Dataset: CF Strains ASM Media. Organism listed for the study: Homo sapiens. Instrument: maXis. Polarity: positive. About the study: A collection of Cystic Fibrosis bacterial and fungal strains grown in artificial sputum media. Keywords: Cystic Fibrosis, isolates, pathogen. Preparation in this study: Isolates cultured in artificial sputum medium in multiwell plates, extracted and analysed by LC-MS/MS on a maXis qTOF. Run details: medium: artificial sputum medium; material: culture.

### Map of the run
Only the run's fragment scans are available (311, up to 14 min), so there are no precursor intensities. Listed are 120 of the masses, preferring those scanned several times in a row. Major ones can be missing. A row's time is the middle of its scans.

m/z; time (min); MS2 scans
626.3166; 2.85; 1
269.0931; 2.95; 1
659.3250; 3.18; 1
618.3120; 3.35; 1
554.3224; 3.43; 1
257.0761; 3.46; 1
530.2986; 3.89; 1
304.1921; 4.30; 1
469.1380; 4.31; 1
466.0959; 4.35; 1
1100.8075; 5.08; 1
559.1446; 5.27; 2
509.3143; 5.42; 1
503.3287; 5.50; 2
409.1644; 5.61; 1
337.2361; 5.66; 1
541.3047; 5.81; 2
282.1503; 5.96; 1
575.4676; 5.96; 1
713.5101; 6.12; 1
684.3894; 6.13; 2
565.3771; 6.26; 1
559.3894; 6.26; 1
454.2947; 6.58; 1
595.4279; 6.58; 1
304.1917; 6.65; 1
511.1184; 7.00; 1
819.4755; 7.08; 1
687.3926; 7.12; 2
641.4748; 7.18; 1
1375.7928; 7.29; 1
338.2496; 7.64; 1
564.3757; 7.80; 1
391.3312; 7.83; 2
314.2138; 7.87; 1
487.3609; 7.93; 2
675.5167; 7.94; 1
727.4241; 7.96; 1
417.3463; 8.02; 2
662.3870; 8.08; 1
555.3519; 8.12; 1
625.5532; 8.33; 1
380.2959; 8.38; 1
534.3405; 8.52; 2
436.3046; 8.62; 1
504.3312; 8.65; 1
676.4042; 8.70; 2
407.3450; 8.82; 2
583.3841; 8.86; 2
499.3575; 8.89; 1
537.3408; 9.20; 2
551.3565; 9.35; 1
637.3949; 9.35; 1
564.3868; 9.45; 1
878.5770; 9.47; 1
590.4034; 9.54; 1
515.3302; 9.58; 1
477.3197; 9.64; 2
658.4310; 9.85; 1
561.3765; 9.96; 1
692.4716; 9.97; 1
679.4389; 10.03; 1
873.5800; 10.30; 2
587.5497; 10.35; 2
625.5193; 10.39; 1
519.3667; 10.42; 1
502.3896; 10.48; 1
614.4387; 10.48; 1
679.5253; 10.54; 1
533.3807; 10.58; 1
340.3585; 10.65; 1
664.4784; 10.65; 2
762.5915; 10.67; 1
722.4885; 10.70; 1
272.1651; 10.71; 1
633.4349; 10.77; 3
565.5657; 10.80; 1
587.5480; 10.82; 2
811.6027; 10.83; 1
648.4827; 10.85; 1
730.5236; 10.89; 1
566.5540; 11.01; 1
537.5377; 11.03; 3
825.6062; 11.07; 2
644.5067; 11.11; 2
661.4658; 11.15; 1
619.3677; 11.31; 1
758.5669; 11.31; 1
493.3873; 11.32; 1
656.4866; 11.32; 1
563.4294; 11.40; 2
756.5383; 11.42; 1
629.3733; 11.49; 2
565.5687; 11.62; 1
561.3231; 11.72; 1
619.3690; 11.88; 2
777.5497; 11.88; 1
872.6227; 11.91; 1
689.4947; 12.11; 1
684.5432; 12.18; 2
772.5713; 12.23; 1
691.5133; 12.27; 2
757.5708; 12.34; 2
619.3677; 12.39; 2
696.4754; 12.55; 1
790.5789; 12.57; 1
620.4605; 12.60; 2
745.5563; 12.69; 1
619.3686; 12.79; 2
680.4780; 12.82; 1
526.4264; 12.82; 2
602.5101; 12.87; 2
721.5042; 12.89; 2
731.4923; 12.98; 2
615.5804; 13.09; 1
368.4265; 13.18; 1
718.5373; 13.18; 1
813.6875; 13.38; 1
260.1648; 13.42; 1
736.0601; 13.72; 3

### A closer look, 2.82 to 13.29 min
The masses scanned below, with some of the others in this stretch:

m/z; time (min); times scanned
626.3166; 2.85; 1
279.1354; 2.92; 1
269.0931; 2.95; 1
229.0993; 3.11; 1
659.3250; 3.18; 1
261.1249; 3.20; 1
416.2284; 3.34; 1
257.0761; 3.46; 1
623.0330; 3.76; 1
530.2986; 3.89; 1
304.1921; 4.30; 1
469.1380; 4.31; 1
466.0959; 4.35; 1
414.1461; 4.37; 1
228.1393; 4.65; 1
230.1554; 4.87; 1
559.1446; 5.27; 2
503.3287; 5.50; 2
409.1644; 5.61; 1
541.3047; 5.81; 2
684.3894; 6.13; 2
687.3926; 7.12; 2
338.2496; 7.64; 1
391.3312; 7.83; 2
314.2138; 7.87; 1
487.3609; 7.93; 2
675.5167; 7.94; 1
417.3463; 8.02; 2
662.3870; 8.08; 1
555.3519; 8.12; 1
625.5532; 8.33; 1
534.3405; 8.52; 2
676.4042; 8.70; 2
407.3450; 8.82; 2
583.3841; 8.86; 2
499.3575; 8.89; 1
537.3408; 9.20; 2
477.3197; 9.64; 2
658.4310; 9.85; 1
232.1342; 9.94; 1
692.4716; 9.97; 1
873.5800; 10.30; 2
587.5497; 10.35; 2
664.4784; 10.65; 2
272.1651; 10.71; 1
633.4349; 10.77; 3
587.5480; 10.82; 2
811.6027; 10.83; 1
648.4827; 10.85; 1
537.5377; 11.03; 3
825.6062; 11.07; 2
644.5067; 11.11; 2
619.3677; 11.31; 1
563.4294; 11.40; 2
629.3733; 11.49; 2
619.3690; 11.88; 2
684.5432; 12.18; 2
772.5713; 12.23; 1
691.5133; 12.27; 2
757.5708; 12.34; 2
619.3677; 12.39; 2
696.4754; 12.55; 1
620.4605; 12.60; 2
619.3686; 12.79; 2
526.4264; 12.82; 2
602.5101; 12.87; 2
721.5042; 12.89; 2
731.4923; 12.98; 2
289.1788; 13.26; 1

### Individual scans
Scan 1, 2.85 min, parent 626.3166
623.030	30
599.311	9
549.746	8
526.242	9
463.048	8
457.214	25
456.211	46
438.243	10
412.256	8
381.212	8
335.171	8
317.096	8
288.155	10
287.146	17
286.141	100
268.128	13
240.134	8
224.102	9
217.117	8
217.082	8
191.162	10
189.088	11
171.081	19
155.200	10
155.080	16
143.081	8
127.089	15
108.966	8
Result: Ion formula probably C27H44N7O10+. This spectrum alone may not be enough to confirm it. Confidence 0.56.
Fragment ions: 143.081 C6H11N2O2+; 171.081 C12H11O+; 191.162 C6H19N6O+; 224.102 C10H14N3O3+; 240.134 C11H18N3O3+
Chance of each structure for C27H43N7O10 [M+H]+: CC(C)C(N)C(=O)NCC(=O)N1CCCC1C(=O)N1CC(O)CC1C(=O)NCC(=O)N1CCCC1C(=O)NC(CO)C(=O)O (in silico) (10%); other (90%)

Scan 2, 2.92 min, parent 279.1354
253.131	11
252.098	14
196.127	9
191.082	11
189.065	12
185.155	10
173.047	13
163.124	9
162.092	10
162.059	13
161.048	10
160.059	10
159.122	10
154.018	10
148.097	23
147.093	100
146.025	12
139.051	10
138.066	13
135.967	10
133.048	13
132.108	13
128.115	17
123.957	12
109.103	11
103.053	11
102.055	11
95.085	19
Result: Ion formula probably C14H19N2O4+. Some main peaks are unassigned, so the spectrum may be mixed.

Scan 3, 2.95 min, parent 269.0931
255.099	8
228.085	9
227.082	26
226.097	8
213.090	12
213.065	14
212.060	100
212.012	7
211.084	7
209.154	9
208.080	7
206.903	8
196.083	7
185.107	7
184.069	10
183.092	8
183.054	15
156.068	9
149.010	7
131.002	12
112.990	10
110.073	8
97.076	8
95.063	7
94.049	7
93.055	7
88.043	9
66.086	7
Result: Ion formula probably C15H13N2O3+. Confidence 0.57.
Fragment ions: 183.054 C11H7N2O+; 183.092 C12H11N2+; 185.107 C12H13N2+; 213.090 C14H13O2+; 227.082 C13H11N2O2+

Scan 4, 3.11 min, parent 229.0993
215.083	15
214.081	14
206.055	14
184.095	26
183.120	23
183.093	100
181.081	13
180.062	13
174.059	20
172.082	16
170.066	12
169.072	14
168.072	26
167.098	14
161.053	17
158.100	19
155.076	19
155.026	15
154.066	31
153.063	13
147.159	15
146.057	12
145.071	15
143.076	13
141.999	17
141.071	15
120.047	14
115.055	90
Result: The ion is C13H13N2O2+. A better scan would help confirm this. Some main peaks are unassigned, so the spectrum may be mixed.

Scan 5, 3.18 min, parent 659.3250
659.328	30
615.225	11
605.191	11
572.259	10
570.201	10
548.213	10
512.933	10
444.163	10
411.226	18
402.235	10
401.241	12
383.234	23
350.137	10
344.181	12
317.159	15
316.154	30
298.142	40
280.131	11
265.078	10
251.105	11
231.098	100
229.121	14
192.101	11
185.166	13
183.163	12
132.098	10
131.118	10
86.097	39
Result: Ion formula probably C28H47N6O12+. Confidence 0.54.
Fragment ions: 86.097 C5H12N+; 131.118 C6H15N2O+; 185.166 C10H21N2O+; 383.234 C23H31N2O3+; 444.163 C18H26N3O10+; 572.259 C24H38N5O11+; 659.328 precursor
Chance of each structure for C28H46N6O12 [M+H]+: CCC(C)C(NC(=O)C(NC(=O)C(NC(=O)C(N)CC(=O)O)C(C)O)C(C)C)C(=O)N1CCCC1C(=O)NC(CC(=O)O)C(=O)O (13%); other (87%)

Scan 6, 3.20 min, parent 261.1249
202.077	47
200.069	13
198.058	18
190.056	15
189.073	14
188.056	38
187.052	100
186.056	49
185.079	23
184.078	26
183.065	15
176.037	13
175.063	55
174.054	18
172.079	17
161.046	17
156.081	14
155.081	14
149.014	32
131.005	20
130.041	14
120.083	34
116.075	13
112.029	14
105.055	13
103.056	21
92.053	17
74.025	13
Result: Ion formula probably C14H17N2O3+. A better scan would help confirm this. Some main peaks are unassigned, so the spectrum may be mixed.

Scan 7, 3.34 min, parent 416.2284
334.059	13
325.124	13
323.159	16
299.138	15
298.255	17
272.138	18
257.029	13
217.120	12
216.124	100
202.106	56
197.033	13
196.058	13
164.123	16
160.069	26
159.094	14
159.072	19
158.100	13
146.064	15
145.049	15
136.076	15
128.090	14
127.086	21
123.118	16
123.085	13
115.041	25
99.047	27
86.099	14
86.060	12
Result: Small ions: 123.118 C9H15+, 86.060 C4H8NO+.

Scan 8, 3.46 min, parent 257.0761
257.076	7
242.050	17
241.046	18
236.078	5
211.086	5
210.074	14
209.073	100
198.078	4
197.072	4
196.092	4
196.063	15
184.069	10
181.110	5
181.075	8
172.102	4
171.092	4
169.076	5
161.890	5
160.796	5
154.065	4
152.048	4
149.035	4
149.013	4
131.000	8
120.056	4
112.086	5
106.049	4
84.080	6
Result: Neutral losses: CH4S to 209.073. Small ions: 84.080 C5H10N+.

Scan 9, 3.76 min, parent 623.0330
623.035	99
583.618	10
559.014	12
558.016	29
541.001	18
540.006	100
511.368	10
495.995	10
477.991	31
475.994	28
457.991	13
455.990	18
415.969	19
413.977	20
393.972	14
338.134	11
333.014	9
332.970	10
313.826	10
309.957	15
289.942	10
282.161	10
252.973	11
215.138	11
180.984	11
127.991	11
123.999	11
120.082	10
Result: Neutral losses: CH2O2 + H2O to 559.014. Small ions: 120.082 C8H10N+.

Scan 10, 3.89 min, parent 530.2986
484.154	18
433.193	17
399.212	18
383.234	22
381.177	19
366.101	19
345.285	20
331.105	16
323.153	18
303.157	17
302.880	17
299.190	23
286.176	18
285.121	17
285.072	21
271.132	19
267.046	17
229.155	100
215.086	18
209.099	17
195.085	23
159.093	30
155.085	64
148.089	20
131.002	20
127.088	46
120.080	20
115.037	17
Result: Ion formula probably C27H40N5O6+. A better scan would help confirm this. Confidence 0.77.
Fragment ions: 120.080 C8H10N+; 155.085 C12H11+; 215.086 C17H11+; 229.155 C11H21N2O3+; 271.132 C17H19O3+; 286.176 C13H24N3O4+; 323.153 C18H19N4O2+; 331.105 C15H15N4O5+; 381.177 C17H25N4O6+; 383.234 C23H31N2O3+
Chance of each structure for C27H39N5O6 [M+H]+: CCC(C)C(NC(=O)C1CCCN1C(=O)C(Cc1ccccc1)NC(=O)C1CCCN1C(=O)CN)C(=O)O (13%); CC(C)CC(NC(=O)C1CCCN1C(=O)C(Cc1ccccc1)NC(=O)C1CCCN1C(=O)CN)C(=O)O (8%); CC=C(NC(=O)C(C)N)C(=O)NC(Cc1ccccc1)C(=O)N1CCCC1C(=O)NC(CC(C)C)C(=O)O (in silico) (3%); other (76%)

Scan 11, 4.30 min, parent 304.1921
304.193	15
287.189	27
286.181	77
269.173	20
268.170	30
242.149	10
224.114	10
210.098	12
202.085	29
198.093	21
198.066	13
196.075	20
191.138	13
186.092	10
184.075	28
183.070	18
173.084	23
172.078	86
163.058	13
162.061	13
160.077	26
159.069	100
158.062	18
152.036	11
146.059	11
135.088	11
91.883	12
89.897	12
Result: The ion is C18H26NO3+.

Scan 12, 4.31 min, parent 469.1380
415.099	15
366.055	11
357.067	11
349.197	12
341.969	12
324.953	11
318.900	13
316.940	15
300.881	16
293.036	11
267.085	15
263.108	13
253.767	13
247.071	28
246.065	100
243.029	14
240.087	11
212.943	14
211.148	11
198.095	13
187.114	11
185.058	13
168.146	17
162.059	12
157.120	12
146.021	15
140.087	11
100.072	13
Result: Ion formula probably C26H18N6NaO2+. Another ion of the same compound would help confirm this.

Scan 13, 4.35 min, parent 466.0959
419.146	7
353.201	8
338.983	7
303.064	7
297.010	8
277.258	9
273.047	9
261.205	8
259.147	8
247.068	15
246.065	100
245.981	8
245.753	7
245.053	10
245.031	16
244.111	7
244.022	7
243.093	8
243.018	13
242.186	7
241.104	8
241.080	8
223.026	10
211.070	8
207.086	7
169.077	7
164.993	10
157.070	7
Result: Candidate ion formulas, none certain: C16H24N3O9S2+ 0.16.

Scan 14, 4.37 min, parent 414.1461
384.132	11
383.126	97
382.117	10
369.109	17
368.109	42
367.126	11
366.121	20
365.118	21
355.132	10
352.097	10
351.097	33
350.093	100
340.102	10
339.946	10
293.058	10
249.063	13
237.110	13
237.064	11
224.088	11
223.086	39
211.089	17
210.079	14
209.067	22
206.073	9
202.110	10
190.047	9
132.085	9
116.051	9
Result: Ion formula probably C24H20N3O4+. Confidence 0.57.
Fragment ions: 223.086 C14H11N2O+; 237.064 C14H9N2O2+; 350.093 C22H12N3O2+; 366.121 C23H16N3O2+; 382.117 C23H16N3O3+
Chance of each structure for C24H19N3O4 [M+H]+: Lycogarubin C, COC(=O)c1[nH]c(C(=O)OC)c(-c2c[nH]c3ccccc23)c1-c1c[nH]c2ccccc12 (38%); other (62%)

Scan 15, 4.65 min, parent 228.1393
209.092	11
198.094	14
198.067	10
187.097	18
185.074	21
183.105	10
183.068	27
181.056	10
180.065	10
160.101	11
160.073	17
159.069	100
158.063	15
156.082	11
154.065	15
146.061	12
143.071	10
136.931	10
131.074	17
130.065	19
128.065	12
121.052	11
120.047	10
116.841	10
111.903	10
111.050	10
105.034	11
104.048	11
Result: Ion formula probably C15H18NO+. Confidence 0.84.
Fragment ions: 104.048 C7H6N+; 105.034 C7H5O+; 130.065 C9H8N+; 146.061 C9H8NO+; 154.065 C11H8N+
Chance of each structure for C15H17NO [M+H]+: 2-[(E)-3-methylpent-2-enyl]-1H-quinolin-4-one, CCC(C)=CCc1cc(=O)c2ccccc2[nH]1 (15%); 6,7,8,9,10,11-hexahydro-5H-cycloocta[b]quinolin-12-one, O=c1c2c([nH]c3ccccc13)CCCCCC2 (4%); other (81%)

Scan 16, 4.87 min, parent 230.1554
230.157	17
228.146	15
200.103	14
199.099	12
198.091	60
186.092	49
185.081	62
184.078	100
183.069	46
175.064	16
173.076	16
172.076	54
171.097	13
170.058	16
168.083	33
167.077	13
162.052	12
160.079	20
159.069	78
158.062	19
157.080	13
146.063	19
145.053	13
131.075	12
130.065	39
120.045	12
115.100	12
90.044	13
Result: Ion formula probably C15H20NO+. Some main peaks are unassigned, so the spectrum may be mixed.

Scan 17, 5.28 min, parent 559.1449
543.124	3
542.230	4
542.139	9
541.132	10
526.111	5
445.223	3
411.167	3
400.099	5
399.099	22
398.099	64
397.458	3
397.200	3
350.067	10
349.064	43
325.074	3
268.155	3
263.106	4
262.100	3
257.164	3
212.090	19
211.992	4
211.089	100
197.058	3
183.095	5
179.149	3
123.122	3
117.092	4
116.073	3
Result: Candidate ion formulas, none certain: C25H29ClN2NaO9+ 0.12.

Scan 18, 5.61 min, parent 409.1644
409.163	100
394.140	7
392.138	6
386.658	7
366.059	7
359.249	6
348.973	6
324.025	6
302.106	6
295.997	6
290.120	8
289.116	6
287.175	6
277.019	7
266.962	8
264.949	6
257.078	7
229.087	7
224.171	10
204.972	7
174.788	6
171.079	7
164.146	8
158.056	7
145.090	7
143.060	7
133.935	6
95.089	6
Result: Ion formula probably C22H26NaO6+. A better scan would help confirm this.

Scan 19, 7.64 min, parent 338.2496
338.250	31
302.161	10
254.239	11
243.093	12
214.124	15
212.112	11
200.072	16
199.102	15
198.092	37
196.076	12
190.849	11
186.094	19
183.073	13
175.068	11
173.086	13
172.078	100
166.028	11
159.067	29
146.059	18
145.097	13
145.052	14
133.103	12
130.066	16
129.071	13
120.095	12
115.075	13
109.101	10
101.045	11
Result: Small ions: 130.066 C9H8N+, 129.071 C10H9+.

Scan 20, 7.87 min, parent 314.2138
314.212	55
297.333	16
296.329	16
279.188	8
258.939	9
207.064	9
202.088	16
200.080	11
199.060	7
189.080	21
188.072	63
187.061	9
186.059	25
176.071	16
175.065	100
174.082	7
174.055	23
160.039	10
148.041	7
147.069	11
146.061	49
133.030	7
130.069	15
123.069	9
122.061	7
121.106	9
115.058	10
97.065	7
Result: Ion formula probably C20H28NO2+.

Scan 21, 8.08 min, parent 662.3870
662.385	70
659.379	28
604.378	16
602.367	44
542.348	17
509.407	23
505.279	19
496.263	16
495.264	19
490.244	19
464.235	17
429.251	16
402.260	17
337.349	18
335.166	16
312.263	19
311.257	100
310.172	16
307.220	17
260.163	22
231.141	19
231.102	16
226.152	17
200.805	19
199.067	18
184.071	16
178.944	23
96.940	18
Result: Neutral losses: C2H4O2 to 602.367.

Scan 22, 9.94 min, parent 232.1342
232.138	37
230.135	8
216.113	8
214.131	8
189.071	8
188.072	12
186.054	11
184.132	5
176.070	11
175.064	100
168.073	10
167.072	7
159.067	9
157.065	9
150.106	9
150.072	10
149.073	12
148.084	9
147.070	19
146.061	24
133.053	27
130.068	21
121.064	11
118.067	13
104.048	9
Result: C14H18NO2+; most likely C14H17NO2 as [M+H]+. No structure assigned. Confidence 0.89.
Fragment ions: 104.048 C7H6N+; 118.067 C8H8N+; 121.064 C8H9O+; 146.061 C9H8NO+; 157.065 C11H9O+; 176.070 C10H10NO2+; 188.072 C11H10NO2+
Chance of each structure for C14H17NO2 [M+H]+: 3-hydroxy-2-pentyl-1H-quinolin-4-one, CCCCCc1nc2ccccc2c(O)c1O (in silico) (14%); other (86%)

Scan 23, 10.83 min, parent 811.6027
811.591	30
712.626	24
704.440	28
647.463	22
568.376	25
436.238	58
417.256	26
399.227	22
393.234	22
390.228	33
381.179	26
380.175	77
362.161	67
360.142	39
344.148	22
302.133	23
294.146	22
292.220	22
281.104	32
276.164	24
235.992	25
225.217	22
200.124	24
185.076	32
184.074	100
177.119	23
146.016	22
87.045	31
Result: A weak lead: PC 38:4, C46H84NO8P, [M+H]+. What was isolated is the M+1 isotope of that ion. Confidence 0.58.

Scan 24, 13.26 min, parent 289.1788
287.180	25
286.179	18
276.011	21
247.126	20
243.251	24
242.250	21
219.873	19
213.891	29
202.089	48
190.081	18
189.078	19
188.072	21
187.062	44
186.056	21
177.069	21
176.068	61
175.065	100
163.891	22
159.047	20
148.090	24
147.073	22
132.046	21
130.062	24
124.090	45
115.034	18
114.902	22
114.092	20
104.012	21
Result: Ion formula probably C18H25O3+. This spectrum alone may not be enough to confirm it. Some main peaks are unassigned, so the spectrum may be mixed.

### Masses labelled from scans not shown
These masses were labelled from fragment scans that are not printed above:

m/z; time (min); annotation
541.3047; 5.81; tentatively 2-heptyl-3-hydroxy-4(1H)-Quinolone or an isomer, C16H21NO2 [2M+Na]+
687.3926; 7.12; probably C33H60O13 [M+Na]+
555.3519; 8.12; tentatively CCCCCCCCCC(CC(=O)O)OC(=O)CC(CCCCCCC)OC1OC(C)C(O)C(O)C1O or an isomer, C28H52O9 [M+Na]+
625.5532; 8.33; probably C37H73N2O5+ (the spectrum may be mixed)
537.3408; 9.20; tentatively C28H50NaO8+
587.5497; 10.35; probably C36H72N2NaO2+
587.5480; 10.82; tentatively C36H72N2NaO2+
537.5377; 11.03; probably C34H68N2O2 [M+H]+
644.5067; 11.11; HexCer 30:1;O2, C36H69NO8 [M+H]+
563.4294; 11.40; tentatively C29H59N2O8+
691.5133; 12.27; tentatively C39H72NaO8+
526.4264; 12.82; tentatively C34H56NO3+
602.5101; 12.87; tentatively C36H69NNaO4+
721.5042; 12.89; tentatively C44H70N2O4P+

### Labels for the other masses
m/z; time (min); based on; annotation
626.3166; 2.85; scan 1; tentatively C27H44N7O10+
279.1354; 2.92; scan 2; tentatively C14H19N2O4+ (the spectrum may be mixed)
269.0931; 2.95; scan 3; tentatively C15H13N2O3+
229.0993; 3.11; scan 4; probably C13H13N2O2+ (the spectrum may be mixed)
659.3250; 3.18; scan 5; tentatively C28H47N6O12+
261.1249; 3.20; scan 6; tentatively C14H17N2O3+ (the spectrum may be mixed)
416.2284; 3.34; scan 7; unknown
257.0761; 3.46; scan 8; unknown
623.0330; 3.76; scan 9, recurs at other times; unknown (perhaps background, or a peak's tail)
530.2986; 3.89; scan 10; tentatively C27H40N5O6+
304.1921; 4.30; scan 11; probably C18H26NO3+
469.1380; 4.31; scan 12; tentatively C26H18N6NaO2+
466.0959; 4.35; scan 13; unknown
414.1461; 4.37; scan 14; tentatively C24H20N3O4+
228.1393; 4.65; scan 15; tentatively C15H18NO+
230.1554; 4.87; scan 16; tentatively C15H20NO+ (the spectrum may be mixed)
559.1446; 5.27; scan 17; unknown
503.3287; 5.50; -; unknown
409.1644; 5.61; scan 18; tentatively C22H26NaO6+
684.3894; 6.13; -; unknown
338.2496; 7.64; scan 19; unknown
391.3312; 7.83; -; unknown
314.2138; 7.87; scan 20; tentatively C20H28NO2+
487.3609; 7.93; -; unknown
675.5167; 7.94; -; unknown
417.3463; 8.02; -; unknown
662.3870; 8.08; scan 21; unknown
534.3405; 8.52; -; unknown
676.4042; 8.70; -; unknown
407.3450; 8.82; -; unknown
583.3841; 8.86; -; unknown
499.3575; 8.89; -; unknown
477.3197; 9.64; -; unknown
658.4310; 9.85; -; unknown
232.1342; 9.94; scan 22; probably C14H17NO2 [M+H]+
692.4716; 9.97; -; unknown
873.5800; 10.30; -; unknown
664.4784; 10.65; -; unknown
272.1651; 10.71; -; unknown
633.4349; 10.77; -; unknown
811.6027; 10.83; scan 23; perhaps an isotope peak of C46H85NO8P+
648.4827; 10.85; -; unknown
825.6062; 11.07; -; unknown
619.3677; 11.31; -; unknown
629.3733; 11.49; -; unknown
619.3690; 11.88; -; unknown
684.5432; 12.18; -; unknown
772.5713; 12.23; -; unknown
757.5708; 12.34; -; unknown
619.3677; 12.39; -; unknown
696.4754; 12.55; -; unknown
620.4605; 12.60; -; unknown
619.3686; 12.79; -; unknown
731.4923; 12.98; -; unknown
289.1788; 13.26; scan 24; tentatively C18H25O3+ (the spectrum may be mixed)